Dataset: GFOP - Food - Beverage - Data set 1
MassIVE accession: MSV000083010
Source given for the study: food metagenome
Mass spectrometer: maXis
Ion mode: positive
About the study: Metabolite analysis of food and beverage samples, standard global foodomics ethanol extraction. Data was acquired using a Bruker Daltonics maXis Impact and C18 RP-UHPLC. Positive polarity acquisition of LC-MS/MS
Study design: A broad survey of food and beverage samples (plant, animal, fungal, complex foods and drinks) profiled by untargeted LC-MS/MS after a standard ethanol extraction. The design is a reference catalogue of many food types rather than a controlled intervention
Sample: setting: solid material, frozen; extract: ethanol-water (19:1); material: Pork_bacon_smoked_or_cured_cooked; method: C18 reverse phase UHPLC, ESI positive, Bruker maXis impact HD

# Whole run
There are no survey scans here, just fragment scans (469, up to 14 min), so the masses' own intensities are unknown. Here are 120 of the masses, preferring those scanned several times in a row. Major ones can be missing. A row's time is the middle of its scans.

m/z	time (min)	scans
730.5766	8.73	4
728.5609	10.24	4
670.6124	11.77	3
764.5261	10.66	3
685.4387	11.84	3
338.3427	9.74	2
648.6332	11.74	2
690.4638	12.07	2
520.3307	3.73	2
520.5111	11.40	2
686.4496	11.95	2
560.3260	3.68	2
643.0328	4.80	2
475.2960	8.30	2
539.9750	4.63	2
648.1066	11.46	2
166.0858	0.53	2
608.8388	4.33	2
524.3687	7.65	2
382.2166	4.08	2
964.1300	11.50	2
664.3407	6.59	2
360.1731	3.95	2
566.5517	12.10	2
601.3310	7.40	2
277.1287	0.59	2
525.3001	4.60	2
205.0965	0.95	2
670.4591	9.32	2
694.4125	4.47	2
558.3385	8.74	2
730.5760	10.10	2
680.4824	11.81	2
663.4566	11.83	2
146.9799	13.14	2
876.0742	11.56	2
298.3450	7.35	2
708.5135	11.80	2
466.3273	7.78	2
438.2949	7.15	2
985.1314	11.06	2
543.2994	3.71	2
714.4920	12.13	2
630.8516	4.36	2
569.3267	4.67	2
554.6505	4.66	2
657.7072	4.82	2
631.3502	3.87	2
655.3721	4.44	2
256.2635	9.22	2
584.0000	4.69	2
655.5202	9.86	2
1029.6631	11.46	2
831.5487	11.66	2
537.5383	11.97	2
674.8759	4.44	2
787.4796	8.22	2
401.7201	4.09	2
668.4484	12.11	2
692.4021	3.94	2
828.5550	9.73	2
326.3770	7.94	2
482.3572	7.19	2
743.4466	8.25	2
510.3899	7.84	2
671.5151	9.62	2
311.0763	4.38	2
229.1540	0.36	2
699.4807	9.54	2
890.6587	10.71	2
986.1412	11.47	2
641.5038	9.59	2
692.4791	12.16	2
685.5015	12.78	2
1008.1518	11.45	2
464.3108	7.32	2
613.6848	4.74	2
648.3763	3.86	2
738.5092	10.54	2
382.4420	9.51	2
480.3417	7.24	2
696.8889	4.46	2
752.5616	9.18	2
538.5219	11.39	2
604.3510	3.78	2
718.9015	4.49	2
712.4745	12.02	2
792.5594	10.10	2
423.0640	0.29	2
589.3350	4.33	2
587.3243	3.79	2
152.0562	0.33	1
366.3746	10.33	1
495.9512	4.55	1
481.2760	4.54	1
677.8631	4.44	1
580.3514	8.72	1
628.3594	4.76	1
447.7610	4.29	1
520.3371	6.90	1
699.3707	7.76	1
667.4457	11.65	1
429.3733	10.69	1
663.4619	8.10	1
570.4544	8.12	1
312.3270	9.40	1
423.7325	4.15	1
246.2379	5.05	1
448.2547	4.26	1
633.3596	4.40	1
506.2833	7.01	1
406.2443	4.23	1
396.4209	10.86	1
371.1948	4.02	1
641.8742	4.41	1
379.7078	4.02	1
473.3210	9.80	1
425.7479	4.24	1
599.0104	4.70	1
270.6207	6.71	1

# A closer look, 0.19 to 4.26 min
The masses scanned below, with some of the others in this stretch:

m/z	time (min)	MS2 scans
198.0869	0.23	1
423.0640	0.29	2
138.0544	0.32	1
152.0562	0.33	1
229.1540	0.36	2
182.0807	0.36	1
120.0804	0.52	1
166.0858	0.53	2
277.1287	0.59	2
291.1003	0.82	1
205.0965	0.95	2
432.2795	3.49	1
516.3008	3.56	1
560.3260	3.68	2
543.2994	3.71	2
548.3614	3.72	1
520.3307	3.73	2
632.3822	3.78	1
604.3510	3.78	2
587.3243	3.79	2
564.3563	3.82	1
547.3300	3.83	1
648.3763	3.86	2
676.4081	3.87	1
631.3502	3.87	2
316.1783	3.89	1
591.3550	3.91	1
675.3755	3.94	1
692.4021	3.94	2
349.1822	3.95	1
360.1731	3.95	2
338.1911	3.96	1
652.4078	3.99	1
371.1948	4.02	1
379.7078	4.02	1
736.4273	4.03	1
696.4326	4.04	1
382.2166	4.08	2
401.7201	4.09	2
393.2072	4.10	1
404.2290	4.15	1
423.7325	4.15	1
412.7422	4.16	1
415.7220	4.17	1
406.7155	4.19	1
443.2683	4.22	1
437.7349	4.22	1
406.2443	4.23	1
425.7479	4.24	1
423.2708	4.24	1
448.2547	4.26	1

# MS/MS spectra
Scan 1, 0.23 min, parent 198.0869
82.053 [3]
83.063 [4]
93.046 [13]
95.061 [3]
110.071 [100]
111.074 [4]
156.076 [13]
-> Tentative composition C8H12N3O3+.
Fragment ions: 156.076 C6H10N3O2+ (loss of C2H2O); 110.071 C5H8N3+ (loss of C3H4O3); 93.046 C5H5N2+
Structure candidates for C8H11N3O3 [M+H]+, most likely first: N-Acetylhistidine, CC(=O)NC(Cc1cnc[nH]1)C(=O)O: 11%; none of these: 89%

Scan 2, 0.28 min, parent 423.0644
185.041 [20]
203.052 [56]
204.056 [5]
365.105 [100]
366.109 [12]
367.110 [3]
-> Ranked ion formulas (unconfirmed): C14H21ClNaO11+ 0.15.

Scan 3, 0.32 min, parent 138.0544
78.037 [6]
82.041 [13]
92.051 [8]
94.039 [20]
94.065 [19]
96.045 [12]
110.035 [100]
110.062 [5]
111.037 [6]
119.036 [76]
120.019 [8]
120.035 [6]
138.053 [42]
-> Composition C7H8NO2+; not identified further. Likely class: Pyridines and derivatives. A better scan would help confirm this.
Fragment ions: 138.053 C7H8NO2+ precursor; 110.062 C6H8NO+ (loss of CO); 96.045 C5H6NO+ (loss of C2H2O); 94.065 C6H8N+ (loss of CO2); 92.051 C6H6N+ (loss of CH2O2)

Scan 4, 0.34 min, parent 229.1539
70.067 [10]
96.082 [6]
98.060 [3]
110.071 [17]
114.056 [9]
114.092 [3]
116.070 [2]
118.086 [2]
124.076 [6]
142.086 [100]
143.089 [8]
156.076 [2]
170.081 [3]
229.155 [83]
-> [M]+ of C11H21N2O3; best candidate, uncertain: Tmap, CC(C(=O)N1CCCC1C(=O)[O-])[N+](C)(C)C.
Fragment ions: 229.155 C11H21N2O3+ precursor; 142.086 C7H12NO2+ (loss of C4H9NO); 124.076 C7H10NO+; 114.056 C5H8NO2+; 96.082 C6H10N+
Structure candidates, most likely first: Tmap, CC(C(=O)N1CCCC1C(=O)[O-])[N+](C)(C)C as [M]+: 67%; C[N+](C)(C)CCC(=O)N1CCCC1C(=O)O as [M]+ (in silico): 3%; none of these: 30%

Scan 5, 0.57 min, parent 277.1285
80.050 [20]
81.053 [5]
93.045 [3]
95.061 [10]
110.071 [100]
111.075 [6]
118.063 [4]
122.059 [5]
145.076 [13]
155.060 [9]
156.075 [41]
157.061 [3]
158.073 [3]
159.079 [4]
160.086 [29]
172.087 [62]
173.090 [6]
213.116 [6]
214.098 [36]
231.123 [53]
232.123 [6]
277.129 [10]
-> Likely O=C(CCn1cccc1)NC(Cc1cnc[nH]1)C(=O)O (C13H16N4O3, [M+H]+). Likely class: Carboxylic acids and derivatives.
Fragment ions: 277.129 C13H17N4O3+ precursor; 231.123 C12H15N4O+ (loss of CH2O2); 214.098 C12H12N3O+ (loss of CH5NO2); 172.087 C10H10N3+; 160.086 C9H10N3+; 156.075 C6H10N3O2+ (*NC(Cc1cnc[nH]1)C(=O)O); 155.060 C10H7N2+; 145.076 C9H9N2+; 122.059 C7H8NO+ (*C(=O)CCn1cccc1); 110.071 C5H8N3+ histidine immonium; 95.061 C5H7N2+; 80.050 C5H6N+ (*Cn1cccc1)
Structure candidates for C13H16N4O3 [M+H]+, most likely first: O=C(CCn1cccc1)NC(Cc1cnc[nH]1)C(=O)O: 75%; none of these: 25%

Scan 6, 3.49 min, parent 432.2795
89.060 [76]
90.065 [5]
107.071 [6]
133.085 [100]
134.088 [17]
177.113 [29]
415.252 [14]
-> Likely Nonaethylene glycol, OCCOCCOCCOCCOCCOCCOCCOCCOCCO (C18H38O10, [M+NH4]+). Likely class: Organooxygen compounds.
Fragment ions: 415.252 C18H39O10+ (loss of NH3); 133.085 C6H13O3+ (*CCOCCOCCO); 107.071 C4H11O3+ (*OCCOCCO); 89.060 C4H9O2+ (*CCOCCO)
Structure candidates for C18H38O10 [M+NH4]+, most likely first: Nonaethylene glycol, OCCOCCOCCOCCOCCOCCOCCOCCOCCO: 86%; none of these: 14%

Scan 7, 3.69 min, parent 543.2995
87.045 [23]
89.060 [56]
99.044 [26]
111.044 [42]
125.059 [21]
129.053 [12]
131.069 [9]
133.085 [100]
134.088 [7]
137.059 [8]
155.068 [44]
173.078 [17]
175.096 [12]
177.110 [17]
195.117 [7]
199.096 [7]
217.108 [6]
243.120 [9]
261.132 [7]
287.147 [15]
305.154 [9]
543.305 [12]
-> C24H47O13+; most likely C24H46O13 as [M+H]+. No structure assigned.
Fragment ions: 543.305 C24H47O13+ precursor; 287.147 C14H23O6+; 261.132 C12H21O6+; 243.120 C12H19O5+; 217.108 C10H17O5+; 199.096 C10H15O4+; 195.117 C15H15+; 175.096 C8H15O4+; 155.068 C8H11O3+; 137.059 C8H9O2+; 133.085 C6H13O3+; 131.069 C6H11O3+; 129.053 C6H9O3+; 125.059 C7H9O2+; 111.044 C6H7O2+; 99.044 C5H7O2+; 89.060 C4H9O2+; 87.045 C4H7O2+
Structure candidates for C24H46O13 [M+H]+, most likely first: OCCOCCOCCOCCOCCOC1COC2C(OCCOCCOCCOCCO)COC12 (in silico): 9%; O=C(O)CCCCC(=O)OCCOCCOCCOCCOCCOCCOCCOCCOCCO: 4%; none of these: 87%

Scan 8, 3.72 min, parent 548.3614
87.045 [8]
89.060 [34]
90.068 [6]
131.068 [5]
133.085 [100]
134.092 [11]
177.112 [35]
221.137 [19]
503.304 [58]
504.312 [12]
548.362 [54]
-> C24H54NO12+; most likely C24H50O12 as [M+NH4]+. No structure assigned. Likely class: Organooxygen compounds.
Fragment ions: 548.362 C24H54NO12+ precursor; 503.304 C22H47O12+ (loss of C2H7N); 221.137 C10H21O5+; 133.085 C6H13O3+; 89.060 C4H9O2+; 87.045 C4H7O2+
Structure candidates for C24H50O12 [M+NH4]+, most likely first: CCOCCOCCOCCOCCOCCOCCOCCOCCOCCOCCOCCO (in silico): 17%; none of these: 83%

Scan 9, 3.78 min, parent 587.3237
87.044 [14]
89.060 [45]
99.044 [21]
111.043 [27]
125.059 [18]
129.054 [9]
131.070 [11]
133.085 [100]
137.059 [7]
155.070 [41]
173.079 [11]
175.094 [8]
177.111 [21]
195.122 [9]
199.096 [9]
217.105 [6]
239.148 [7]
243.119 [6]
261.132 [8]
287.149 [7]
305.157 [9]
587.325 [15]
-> C26H51O14+; most likely C26H50O14 as [M+H]+. No structure assigned.
Fragment ions: 587.325 C26H51O14+ precursor; 287.149 C14H23O6+; 261.132 C12H21O6+; 243.119 C12H19O5+; 239.148 C10H23O6+; 217.105 C10H17O5+; 199.096 C10H15O4+; 195.122 C8H19O5+; 173.079 C8H13O4+; 155.070 C8H11O3+; 137.059 C8H9O2+; 133.085 C6H13O3+; 131.070 C6H11O3+; 129.054 C6H9O3+; 125.059 C7H9O2+; 111.043 C6H7O2+; 99.044 C5H7O2+; 89.060 C4H9O2+; 87.044 C4H7O2+

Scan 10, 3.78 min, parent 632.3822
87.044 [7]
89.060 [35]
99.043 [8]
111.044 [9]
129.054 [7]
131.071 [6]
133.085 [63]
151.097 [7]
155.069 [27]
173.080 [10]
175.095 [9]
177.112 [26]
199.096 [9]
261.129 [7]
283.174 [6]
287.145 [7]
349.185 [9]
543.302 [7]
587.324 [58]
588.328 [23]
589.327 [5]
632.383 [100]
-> Tentative composition C33H55NNaO9+. This ion alone may not settle the call.
Fragment ions: 632.383 C33H55NNaO9+ precursor; 587.324 C31H48NaO9+ (loss of C2H7N); 283.174 C12H27O7+; 199.096 C10H15O4+; 175.095 C8H15O4+; 151.097 C6H15O4+; 131.071 C6H11O3+; 129.054 C6H9O3+; 111.044 C6H7O2+; 87.044 C4H7O2+

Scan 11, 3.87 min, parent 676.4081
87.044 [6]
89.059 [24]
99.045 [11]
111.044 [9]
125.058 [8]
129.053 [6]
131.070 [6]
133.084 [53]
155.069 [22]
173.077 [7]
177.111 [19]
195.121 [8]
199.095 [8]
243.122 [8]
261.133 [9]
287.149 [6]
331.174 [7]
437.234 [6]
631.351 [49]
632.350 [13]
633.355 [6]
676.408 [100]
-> Precursor loses C2H7N to 631.351. By mass alone: 89.059 C4H9O2+, 87.044 C4H7O2+.

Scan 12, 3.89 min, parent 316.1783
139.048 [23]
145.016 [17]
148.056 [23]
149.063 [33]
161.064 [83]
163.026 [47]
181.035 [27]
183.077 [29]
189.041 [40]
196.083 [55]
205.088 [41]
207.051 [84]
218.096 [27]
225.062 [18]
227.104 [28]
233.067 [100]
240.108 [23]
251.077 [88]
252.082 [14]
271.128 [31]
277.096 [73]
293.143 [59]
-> Reads as calcium adduct ion (CaC15H29N2ONa+).

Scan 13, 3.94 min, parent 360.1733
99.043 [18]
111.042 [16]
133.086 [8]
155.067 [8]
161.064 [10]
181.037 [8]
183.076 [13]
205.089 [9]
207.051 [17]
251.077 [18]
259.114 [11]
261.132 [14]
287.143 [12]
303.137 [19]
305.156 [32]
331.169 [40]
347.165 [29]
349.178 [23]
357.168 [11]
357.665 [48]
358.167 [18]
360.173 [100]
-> Tentative composition C18H27NNaO5+. This ion alone may not settle the call.

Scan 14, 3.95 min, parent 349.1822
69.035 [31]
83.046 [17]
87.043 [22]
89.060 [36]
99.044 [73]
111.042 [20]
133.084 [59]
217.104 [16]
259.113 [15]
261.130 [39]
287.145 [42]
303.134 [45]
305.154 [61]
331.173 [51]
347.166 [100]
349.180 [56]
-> Precursor loses H2O to 331.173. By mass alone: 89.060 C4H9O2+, 87.043 C4H7O2+.

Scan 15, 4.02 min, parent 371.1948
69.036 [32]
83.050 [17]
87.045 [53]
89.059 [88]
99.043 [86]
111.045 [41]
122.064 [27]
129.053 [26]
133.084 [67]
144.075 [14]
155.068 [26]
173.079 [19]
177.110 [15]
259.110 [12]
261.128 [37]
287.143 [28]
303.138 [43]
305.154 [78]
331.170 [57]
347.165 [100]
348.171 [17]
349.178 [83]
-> By mass alone: 89.059 C4H9O2+, 87.045 C4H7O2+.

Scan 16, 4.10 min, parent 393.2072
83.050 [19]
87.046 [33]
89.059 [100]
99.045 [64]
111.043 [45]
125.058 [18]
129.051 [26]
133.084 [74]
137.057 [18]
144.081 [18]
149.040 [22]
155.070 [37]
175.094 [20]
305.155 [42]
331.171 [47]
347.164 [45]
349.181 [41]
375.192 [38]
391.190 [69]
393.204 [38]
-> Precursor loses C2H6O to 347.164. By mass alone: 89.059 C4H9O2+, 87.046 C4H7O2+.

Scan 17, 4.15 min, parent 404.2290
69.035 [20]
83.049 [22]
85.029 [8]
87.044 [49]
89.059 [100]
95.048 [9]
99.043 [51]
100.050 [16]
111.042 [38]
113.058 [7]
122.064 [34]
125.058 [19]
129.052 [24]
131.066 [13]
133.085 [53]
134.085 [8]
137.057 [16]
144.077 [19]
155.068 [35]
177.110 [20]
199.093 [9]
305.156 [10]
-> By mass alone: 89.059 C4H9O2+, 87.044 C4H7O2+, 85.029 C4H5O2+, 69.035 C4H5O+.

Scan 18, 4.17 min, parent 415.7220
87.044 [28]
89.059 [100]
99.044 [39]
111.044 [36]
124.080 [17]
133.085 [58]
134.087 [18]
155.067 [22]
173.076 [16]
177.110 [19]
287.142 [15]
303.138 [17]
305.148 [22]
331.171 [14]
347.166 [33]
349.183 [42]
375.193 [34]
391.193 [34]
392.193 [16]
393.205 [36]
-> By mass alone: 89.059 C4H9O2+, 87.044 C4H7O2+.

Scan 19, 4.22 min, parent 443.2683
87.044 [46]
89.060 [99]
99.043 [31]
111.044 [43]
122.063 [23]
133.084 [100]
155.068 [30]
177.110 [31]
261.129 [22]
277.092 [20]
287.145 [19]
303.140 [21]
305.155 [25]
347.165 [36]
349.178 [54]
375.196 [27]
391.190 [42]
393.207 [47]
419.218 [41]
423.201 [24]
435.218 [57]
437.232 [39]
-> By mass alone: 89.060 C4H9O2+, 87.044 C4H7O2+.

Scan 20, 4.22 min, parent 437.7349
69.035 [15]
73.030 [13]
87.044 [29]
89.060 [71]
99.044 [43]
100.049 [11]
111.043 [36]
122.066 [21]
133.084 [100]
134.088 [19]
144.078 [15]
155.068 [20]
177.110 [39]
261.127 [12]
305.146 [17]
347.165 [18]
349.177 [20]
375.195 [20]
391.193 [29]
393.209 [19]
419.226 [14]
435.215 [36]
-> By mass alone: 89.060 C4H9O2+, 87.044 C4H7O2+.

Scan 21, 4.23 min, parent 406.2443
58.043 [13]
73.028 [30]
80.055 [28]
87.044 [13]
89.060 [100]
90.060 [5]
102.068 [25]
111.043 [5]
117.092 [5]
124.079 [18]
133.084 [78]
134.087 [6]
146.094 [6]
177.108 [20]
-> By mass alone: 89.060 C4H9O2+, 87.044 C4H7O2+, 73.028 C3H5O2+.

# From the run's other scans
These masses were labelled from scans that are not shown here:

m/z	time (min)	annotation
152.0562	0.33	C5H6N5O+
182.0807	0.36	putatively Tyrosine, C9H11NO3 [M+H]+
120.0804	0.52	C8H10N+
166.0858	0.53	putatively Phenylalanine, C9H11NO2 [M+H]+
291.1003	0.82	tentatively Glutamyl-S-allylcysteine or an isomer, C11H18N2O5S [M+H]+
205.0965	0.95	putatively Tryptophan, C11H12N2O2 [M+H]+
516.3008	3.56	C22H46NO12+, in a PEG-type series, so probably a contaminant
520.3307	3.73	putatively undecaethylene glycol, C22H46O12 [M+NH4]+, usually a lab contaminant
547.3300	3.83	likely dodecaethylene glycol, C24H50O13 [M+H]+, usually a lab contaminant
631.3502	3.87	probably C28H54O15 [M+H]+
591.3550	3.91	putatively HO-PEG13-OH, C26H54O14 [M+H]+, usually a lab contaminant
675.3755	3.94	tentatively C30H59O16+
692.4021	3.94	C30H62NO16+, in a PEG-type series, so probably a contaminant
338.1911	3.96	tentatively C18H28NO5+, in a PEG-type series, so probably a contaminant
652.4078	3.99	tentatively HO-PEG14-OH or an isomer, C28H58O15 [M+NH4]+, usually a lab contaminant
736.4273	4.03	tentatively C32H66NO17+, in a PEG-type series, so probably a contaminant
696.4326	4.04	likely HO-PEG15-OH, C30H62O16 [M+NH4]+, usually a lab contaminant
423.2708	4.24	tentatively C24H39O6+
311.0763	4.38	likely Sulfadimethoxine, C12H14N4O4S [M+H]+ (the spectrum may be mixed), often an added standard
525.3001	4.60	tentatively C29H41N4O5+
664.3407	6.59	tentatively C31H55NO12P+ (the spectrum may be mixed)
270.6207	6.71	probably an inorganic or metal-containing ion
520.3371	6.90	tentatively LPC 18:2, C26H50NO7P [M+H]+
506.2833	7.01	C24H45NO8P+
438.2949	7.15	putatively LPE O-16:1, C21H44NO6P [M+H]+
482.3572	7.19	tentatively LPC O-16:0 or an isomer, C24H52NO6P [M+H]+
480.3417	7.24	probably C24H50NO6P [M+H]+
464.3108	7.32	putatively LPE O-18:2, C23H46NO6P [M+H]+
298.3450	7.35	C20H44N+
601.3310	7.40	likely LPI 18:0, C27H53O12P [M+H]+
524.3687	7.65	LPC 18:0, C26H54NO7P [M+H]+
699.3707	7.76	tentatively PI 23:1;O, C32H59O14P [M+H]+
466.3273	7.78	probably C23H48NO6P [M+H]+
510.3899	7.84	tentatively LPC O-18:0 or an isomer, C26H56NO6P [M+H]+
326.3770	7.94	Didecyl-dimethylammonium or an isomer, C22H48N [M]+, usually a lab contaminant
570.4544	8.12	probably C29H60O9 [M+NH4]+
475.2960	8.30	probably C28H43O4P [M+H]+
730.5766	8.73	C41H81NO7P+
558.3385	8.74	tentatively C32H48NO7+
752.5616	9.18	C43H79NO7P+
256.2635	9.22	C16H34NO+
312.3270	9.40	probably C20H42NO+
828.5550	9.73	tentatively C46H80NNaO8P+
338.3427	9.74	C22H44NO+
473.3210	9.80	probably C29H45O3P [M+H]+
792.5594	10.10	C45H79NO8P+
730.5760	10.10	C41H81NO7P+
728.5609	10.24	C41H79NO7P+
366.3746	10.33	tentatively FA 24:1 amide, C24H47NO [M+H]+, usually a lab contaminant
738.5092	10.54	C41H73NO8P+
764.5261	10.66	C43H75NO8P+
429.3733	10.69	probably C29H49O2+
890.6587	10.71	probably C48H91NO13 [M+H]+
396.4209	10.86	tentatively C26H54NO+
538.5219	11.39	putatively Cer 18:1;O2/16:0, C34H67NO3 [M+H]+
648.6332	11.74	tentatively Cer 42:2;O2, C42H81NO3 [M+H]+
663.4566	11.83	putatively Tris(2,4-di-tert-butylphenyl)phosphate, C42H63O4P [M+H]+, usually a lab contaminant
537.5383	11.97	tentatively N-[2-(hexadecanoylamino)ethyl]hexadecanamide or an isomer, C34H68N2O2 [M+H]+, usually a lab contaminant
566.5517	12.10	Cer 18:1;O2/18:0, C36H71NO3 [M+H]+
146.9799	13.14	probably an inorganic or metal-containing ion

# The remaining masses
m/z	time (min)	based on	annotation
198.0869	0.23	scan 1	tentatively C8H12N3O3+
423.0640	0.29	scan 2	unknown
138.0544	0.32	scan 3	probably C7H8NO2+
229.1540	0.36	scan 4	tentatively Tmap, C11H21N2O3 [M]+
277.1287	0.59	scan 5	likely O=C(CCn1cccc1)NC(Cc1cnc[nH]1)C(=O)O, C13H16N4O3 [M+H]+
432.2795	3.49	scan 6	likely Nonaethylene glycol, C18H38O10 [M+NH4]+, usually a lab contaminant
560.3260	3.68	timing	probably [M+NH4]+ of the molecule that gives 543.2994 (C24H46O13)
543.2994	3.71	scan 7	probably C24H46O13 [M+H]+
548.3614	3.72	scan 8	probably C24H50O12 [M+NH4]+
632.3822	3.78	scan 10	tentatively C33H55NNaO9+
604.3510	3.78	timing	probably [M+NH4]+ of the molecule that gives 587.3243 (C26H50O14)
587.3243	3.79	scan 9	probably C26H50O14 [M+H]+
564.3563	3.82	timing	probably [M+NH4]+ of the molecule that gives 547.3300 (likely dodecaethylene glycol), usually a lab contaminant
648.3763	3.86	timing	probably [M+NH4]+ of the molecule that gives 631.3502 (C28H54O15)
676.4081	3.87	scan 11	unknown
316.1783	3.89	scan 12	probably a calcium adduct ion, in a PEG-type series, so probably a contaminant
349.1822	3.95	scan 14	unknown
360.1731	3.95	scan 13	tentatively C18H27NNaO5+
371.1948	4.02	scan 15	unknown
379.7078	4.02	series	likely an ethoxylated polymer, one of a series with steps of C2H4O
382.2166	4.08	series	likely an ethoxylated polymer, one of a series with steps of C2H4O
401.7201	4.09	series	likely an ethoxylated polymer, one of a series with steps of C2H4O
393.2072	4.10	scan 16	unknown
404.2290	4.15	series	likely an ethoxylated polymer, one of a series with steps of C2H4O
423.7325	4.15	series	likely an ethoxylated polymer, one of a series with steps of C2H4O
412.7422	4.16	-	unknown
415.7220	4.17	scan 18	unknown
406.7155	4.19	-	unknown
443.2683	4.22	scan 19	unknown
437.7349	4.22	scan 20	unknown
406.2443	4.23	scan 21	unknown
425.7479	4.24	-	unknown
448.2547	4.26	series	likely an ethoxylated polymer, one of a series with steps of C2H4O
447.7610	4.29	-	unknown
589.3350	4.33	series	likely an ethoxylated polymer, one of a series with steps of C2H4O
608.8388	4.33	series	likely an ethoxylated polymer, one of a series with steps of C2H4O
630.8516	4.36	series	likely an ethoxylated polymer, one of a series with steps of C2H4O
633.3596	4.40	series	likely an ethoxylated polymer, one of a series with steps of C2H4O
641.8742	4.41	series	likely an ethoxylated polymer, one of a series with steps of C2H4O
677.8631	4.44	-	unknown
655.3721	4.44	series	likely an ethoxylated polymer, one of a series with steps of C2H4O
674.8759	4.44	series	likely an ethoxylated polymer, one of a series with steps of C2H4O
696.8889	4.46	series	likely an ethoxylated polymer, one of a series with steps of C2H4O
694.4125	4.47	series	likely an ethoxylated polymer, one of a series with steps of C2H4O
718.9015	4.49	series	likely an ethoxylated polymer, one of a series with steps of C2H4O
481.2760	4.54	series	likely an ethoxylated polymer, one of a series with steps of C2H4O
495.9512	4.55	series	likely an ethoxylated polymer, one of a series with steps of C2H4O
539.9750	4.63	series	likely an ethoxylated polymer, one of a series with steps of C2H4O
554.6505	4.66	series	likely an ethoxylated polymer, one of a series with steps of C2H4O
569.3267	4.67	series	likely an ethoxylated polymer, one of a series with steps of C2H4O
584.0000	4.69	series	likely an ethoxylated polymer, one of a series with steps of C2H4O
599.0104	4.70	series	likely an ethoxylated polymer, one of a series with steps of C2H4O
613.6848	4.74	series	likely an ethoxylated polymer, one of a series with steps of C2H4O
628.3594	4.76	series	likely an ethoxylated polymer, one of a series with steps of C2H4O
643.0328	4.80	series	likely an ethoxylated polymer, one of a series with steps of C2H4O
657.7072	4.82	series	likely an ethoxylated polymer, one of a series with steps of C2H4O
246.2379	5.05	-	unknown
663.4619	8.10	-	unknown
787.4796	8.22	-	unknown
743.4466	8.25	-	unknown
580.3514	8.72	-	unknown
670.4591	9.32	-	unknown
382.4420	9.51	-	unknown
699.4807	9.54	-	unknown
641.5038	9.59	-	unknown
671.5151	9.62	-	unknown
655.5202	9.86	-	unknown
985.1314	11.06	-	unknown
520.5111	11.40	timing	probably [M+H-H2O]+ of the molecule that gives 538.5219 (putatively Cer 18:1;O2/16:0)
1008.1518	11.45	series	likely an ethoxylated polymer, one of a series with steps of C2H4O
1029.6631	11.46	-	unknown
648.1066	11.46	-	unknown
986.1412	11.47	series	likely an ethoxylated polymer, one of a series with steps of C2H4O
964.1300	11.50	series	likely an ethoxylated polymer, one of a series with steps of C2H4O
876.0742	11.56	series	likely an ethoxylated polymer, one of a series with steps of C2H4O
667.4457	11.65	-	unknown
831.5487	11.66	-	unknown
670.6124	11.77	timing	probably [M+Na]+ of the molecule that gives 648.6332 (tentatively Cer 42:2;O2)
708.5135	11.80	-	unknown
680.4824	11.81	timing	probably [M+NH4]+ of the molecule that gives 663.4566 (putatively Tris(2,4-di-tert-butylphenyl)phosphate), usually a lab contaminant
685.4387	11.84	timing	probably [M+Na]+ of the molecule that gives 663.4566 (putatively Tris(2,4-di-tert-butylphenyl)phosphate), usually a lab contaminant
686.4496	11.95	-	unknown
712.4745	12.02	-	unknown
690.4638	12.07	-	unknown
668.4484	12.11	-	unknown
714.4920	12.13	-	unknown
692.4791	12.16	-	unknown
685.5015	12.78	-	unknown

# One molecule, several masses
- At 3.71 min, 2 masses probably come from one molecule, C24H46O13: 543.2994 [M+H]+ and 560.3260 [M+NH4]+.
- At 3.79 min, 2 masses probably come from one molecule, C26H50O14: 587.3243 [M+H]+ and 604.3510 [M+NH4]+.
- At 3.83 min, 2 masses probably come from one molecule, likely dodecaethylene glycol (C24H50O13), usually a lab contaminant: 547.3300 [M+H]+ and 564.3563 [M+NH4]+.
- At 3.87 min, 2 masses probably come from one molecule, C28H54O15: 631.3502 [M+H]+ and 648.3763 [M+NH4]+.
- At 11.39 min, 2 masses probably come from one molecule, putatively Cer 18:1;O2/16:0 (C34H67NO3): 538.5219 [M+H]+ and 520.5111 [M+H-H2O]+.
- At 11.74 min, 2 masses probably come from one molecule, tentatively Cer 42:2;O2 (C42H81NO3): 648.6332 [M+H]+ and 670.6124 [M+Na]+.
- At 11.83 min, 3 masses probably come from one molecule, putatively Tris(2,4-di-tert-butylphenyl)phosphate (C42H63O4P), usually a lab contaminant: 663.4566 [M+H]+, 685.4387 [M+Na]+ and 680.4824 [M+NH4]+.